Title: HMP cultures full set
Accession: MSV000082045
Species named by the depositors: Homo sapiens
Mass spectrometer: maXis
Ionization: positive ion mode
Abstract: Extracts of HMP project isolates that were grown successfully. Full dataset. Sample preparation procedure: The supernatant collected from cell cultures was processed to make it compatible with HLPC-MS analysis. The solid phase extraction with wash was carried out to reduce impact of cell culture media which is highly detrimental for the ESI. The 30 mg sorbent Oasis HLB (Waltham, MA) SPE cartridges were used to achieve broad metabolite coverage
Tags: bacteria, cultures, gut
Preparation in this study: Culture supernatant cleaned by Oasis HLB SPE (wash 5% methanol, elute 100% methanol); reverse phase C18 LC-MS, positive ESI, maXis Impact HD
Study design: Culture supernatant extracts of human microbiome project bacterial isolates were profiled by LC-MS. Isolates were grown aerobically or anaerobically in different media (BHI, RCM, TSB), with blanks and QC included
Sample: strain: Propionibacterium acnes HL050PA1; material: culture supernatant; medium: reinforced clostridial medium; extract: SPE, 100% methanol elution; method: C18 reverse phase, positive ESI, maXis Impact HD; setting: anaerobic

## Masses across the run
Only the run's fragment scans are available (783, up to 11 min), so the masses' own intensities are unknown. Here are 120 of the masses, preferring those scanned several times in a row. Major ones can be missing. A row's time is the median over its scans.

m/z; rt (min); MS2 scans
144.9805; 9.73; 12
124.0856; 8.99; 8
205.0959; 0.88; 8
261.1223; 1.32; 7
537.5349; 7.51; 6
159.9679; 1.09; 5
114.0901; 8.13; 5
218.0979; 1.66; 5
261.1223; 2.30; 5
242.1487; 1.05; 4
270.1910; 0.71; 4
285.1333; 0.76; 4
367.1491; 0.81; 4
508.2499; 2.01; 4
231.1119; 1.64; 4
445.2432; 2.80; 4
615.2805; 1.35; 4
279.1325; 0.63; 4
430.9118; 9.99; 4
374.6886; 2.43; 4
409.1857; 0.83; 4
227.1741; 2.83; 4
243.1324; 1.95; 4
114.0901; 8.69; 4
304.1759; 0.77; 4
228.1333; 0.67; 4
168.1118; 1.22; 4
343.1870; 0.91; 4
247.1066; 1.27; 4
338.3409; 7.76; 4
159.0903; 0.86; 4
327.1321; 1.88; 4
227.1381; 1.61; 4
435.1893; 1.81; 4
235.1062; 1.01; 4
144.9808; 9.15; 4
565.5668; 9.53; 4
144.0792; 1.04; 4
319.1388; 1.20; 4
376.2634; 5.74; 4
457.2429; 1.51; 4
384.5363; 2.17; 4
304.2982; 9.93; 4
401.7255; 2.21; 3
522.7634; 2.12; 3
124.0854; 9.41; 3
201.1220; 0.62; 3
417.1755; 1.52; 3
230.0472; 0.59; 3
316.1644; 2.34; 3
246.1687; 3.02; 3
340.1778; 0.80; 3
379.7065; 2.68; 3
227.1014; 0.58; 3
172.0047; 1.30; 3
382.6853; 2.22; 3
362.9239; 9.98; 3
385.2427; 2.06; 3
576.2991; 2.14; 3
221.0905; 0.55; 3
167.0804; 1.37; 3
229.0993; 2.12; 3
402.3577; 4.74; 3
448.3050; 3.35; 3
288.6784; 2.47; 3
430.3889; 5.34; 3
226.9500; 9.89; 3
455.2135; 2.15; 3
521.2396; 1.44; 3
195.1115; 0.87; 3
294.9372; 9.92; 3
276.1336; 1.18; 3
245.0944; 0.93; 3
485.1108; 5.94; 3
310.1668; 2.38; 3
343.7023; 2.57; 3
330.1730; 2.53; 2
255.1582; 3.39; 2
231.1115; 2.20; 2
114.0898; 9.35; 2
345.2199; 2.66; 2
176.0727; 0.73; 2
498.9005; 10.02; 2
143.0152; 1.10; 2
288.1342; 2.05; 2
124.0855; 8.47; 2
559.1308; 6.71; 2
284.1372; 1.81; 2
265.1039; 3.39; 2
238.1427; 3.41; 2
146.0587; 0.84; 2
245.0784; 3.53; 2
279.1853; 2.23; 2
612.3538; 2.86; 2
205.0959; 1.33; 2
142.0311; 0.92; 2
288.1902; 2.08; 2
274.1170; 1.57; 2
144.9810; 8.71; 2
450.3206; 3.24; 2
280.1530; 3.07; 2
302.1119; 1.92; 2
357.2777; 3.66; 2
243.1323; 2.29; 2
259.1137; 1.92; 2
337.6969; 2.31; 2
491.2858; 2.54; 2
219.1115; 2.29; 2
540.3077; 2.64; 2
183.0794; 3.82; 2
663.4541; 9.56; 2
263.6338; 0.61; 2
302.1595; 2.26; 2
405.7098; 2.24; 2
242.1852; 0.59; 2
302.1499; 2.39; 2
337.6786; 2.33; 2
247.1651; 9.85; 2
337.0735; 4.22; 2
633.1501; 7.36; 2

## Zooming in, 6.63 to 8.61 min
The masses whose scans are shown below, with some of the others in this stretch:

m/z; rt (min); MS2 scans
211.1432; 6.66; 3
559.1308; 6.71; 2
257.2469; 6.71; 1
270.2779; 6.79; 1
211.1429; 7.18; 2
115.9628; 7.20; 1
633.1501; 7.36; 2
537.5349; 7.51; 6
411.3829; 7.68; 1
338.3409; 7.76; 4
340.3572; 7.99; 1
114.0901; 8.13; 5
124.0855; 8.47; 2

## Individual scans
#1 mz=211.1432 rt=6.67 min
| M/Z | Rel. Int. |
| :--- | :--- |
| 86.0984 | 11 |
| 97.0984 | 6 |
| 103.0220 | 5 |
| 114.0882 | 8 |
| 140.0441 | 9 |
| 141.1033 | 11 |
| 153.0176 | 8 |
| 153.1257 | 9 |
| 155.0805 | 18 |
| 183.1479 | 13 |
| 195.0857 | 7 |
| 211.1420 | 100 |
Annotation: Likely formula C11H18N2O2 ([M+H]+, ion C11H19N2O2+).

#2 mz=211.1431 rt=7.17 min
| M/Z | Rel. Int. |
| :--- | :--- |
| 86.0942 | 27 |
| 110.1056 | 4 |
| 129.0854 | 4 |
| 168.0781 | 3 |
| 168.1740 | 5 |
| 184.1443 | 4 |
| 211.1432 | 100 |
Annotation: Ion formula C11H19N2O2+; adduct and structure open. This scan alone may not settle the call.

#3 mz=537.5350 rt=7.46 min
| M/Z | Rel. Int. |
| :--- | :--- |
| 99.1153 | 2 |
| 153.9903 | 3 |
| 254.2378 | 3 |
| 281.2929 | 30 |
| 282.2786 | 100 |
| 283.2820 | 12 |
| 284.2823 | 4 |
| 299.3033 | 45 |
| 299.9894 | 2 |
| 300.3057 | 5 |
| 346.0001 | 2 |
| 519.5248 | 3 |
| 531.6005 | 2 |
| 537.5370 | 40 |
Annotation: [M+H]+ of C34H68N2O2; a weak lead is N-[2-(hexadecanoylamino)ethyl]hexadecanamide, CCCCCCCCCCCCCCCC(=O)NCCNC(=O)CCCCCCCCCCCCCCC or something close to it. Likely class: Fatty Acyls.
Peak formulas, by exact mass: 281.2929 C18H37N2+ | 282.2786 C18H36NO+ | 299.3033 C18H39N2O+ | 537.5370 C34H69N2O2+ (precursor)

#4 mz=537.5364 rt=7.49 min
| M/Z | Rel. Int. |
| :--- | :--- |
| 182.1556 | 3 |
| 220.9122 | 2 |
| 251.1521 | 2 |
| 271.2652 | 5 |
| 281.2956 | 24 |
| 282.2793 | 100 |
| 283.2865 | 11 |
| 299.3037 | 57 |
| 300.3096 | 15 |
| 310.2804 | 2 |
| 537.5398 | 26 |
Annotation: [M+H]+ of C34H68N2O2; a weak lead is N-[2-(hexadecanoylamino)ethyl]hexadecanamide, CCCCCCCCCCCCCCCC(=O)NCCNC(=O)CCCCCCCCCCCCCCC or something close to it. Likely class: Fatty Acyls.
Peak formulas, by exact mass: 281.2956 C18H37N2+ | 282.2793 C18H36NO+ | 299.3037 C18H39N2O+ | 537.5398 C34H69N2O2+ (precursor)

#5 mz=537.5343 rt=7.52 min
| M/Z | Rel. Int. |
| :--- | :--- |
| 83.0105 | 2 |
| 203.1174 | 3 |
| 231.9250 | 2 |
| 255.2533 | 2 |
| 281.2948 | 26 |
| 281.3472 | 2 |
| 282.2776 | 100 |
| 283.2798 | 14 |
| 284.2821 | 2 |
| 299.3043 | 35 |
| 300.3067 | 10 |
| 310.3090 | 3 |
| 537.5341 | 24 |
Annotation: [M+H]+ of C34H68N2O2; a weak lead is N-[2-(hexadecanoylamino)ethyl]hexadecanamide, CCCCCCCCCCCCCCCC(=O)NCCNC(=O)CCCCCCCCCCCCCCC or something close to it.
Peak formulas, by exact mass: 281.2948 C18H37N2+ | 282.2776 C18H36NO+ | 299.3043 C18H39N2O+ | 537.5341 C34H69N2O2+ (precursor)

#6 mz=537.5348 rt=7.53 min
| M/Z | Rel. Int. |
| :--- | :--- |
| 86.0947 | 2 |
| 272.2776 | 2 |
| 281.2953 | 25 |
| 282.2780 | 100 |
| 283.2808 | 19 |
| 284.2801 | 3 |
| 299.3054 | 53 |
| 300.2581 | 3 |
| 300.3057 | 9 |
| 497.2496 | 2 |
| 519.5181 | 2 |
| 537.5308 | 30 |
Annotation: [M+H]+ of C34H68N2O2; a weak lead is N-[2-(hexadecanoylamino)ethyl]hexadecanamide, CCCCCCCCCCCCCCCC(=O)NCCNC(=O)CCCCCCCCCCCCCCC or something close to it. Likely class: Fatty Acyls.
Peak formulas, by exact mass: 281.2953 C18H37N2+ | 282.2780 C18H36NO+ | 299.3054 C18H39N2O+ | 537.5308 C34H69N2O2+ (precursor)

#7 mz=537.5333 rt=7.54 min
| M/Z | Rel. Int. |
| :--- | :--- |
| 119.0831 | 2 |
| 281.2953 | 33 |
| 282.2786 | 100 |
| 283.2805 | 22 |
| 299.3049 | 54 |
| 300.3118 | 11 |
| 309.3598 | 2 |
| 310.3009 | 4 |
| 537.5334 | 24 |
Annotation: [M+H]+ of C34H68N2O2; a weak lead is N-[2-(hexadecanoylamino)ethyl]hexadecanamide, CCCCCCCCCCCCCCCC(=O)NCCNC(=O)CCCCCCCCCCCCCCC or something close to it. Likely class: Fatty Acyls.
Peak formulas, by exact mass: 281.2953 C18H37N2+ | 282.2786 C18H36NO+ | 299.3049 C18H39N2O+ | 537.5334 C34H69N2O2+ (precursor)

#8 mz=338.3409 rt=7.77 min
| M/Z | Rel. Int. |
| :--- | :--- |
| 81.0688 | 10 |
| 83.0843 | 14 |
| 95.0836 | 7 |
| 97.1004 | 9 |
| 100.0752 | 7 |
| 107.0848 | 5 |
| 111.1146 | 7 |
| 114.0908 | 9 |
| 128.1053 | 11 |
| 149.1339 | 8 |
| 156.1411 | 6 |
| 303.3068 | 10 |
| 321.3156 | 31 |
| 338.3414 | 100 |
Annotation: Tentatively the lipid FA 22:1 amide (C22H43NO, [M+H]+).
Peak formulas, by exact mass: 81.0688 C6H9+ | 83.0843 C6H11+ | 97.1004 C7H13+ | 100.0752 C5H10NO+ | 107.0848 C8H11+ | 114.0908 C6H12NO+ | 321.3156 C22H41O+ (loss of NH3) | 338.3414 C22H44NO+ (precursor)

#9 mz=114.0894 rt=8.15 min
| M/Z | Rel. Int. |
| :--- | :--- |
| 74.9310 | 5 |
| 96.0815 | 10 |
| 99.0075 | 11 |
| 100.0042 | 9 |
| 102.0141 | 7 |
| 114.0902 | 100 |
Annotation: Best ion formula, uncertain: C6H12NO+.

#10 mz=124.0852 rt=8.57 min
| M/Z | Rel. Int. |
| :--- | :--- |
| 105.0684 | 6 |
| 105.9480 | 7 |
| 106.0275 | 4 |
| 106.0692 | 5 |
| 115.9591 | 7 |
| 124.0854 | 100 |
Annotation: Best ion formula, uncertain: C4H11N3Na+. This scan alone may not settle the call.

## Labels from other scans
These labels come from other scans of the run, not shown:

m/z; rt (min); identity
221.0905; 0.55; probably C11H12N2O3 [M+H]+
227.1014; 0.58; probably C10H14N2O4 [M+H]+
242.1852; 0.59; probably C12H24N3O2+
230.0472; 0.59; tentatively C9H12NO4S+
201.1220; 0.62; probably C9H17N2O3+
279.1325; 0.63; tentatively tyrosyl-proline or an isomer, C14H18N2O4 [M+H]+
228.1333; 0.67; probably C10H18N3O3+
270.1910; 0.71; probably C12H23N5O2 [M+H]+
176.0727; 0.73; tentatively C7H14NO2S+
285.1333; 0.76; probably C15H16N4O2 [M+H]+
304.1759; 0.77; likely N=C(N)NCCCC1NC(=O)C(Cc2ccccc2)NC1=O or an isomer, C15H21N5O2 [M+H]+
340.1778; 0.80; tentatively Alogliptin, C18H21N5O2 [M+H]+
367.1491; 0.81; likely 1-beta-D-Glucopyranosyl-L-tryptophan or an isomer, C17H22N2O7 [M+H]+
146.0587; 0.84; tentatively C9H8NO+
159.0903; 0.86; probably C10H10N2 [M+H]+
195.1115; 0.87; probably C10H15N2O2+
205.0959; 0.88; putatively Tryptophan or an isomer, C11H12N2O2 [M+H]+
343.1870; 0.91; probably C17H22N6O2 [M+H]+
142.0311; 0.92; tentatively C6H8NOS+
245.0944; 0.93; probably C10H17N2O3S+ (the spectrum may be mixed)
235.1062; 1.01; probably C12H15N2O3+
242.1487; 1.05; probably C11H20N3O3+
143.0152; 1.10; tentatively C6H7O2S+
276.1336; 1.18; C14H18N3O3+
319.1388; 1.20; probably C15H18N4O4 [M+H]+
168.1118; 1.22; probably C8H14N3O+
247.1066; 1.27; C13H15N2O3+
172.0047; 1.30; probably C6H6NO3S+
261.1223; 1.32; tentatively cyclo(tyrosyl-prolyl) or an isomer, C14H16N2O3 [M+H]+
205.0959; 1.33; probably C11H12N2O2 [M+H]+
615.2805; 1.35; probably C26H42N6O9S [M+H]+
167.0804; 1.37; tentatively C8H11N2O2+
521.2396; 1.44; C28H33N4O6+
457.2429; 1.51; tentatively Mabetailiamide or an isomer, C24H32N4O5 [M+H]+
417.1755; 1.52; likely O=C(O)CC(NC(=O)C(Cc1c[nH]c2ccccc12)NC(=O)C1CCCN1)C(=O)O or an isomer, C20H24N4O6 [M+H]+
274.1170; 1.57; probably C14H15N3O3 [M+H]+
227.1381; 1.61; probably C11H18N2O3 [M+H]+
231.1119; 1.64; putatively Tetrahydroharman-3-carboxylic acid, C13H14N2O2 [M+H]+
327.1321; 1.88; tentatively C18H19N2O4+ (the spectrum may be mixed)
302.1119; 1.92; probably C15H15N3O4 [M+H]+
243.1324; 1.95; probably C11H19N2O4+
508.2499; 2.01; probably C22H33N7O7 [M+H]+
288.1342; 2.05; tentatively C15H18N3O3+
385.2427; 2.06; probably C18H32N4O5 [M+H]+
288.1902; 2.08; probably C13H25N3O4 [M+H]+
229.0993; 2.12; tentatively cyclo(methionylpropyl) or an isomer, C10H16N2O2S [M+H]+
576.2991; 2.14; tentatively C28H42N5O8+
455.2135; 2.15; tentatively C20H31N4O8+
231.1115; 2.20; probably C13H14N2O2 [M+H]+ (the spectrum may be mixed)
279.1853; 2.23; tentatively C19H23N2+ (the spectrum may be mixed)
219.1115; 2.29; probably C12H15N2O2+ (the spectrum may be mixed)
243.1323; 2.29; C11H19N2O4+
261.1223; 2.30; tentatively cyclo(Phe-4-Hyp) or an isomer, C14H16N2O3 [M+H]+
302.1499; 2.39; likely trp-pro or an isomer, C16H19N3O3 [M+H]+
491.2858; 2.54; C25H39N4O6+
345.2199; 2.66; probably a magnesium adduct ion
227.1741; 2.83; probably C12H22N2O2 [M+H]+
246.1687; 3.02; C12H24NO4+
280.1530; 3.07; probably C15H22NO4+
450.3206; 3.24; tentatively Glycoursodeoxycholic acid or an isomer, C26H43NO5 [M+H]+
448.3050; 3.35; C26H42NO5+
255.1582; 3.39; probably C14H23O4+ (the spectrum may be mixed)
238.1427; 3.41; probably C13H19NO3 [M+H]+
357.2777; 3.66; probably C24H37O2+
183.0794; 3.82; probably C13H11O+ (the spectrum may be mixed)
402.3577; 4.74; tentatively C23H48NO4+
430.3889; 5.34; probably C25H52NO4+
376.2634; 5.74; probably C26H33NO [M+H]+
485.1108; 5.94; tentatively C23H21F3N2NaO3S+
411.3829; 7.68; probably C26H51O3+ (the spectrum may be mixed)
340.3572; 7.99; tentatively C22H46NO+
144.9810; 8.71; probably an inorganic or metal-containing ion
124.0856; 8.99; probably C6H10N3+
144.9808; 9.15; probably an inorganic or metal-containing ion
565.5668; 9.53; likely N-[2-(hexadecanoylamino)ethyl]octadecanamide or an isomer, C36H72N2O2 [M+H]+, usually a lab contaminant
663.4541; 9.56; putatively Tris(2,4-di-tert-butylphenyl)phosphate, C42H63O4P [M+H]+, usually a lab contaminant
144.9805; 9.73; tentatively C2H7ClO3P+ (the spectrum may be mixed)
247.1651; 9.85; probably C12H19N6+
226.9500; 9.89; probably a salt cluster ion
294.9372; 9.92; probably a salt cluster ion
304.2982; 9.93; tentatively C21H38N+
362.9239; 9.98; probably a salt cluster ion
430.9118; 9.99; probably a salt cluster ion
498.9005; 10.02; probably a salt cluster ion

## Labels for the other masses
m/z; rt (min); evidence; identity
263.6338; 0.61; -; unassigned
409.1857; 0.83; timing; probably [2M+H]+ of the molecule that gives 205.0959 (putatively Tryptophan or an isomer)
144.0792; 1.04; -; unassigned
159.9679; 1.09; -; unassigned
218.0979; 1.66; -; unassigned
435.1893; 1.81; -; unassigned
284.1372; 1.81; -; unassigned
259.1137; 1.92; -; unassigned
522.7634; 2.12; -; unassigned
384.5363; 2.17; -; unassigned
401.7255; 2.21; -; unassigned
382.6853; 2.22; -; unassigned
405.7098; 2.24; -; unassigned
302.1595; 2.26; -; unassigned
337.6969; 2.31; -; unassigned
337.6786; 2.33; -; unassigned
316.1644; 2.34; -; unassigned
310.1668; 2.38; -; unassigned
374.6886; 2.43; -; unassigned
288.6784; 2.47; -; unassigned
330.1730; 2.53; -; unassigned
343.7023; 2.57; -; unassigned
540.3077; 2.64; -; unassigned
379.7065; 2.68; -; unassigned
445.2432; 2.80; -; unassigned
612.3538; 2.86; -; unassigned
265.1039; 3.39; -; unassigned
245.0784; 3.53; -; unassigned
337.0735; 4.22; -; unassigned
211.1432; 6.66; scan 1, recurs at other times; probably C11H18N2O2 [M+H]+ (perhaps background, or a peak's tail)
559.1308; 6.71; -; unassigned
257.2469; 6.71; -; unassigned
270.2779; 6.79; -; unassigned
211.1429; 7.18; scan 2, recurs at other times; probably C11H19N2O2+ (perhaps background, or a peak's tail)
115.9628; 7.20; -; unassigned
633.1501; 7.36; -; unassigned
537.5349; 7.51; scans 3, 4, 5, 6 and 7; tentatively N-[2-(hexadecanoylamino)ethyl]hexadecanamide or an isomer, C34H68N2O2 [M+H]+, usually a lab contaminant
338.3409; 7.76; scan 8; tentatively FA 22:1 amide, C22H43NO [M+H]+, usually a lab contaminant
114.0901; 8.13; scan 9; tentatively C6H12NO+
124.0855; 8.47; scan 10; tentatively C4H11N3Na+
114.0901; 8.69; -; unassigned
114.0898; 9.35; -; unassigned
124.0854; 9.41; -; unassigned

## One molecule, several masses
- At 0.88 min, 2 masses probably come from one molecule, putatively Tryptophan or an isomer (C11H12N2O2): 205.0959 [M+H]+ and 409.1857 [2M+H]+.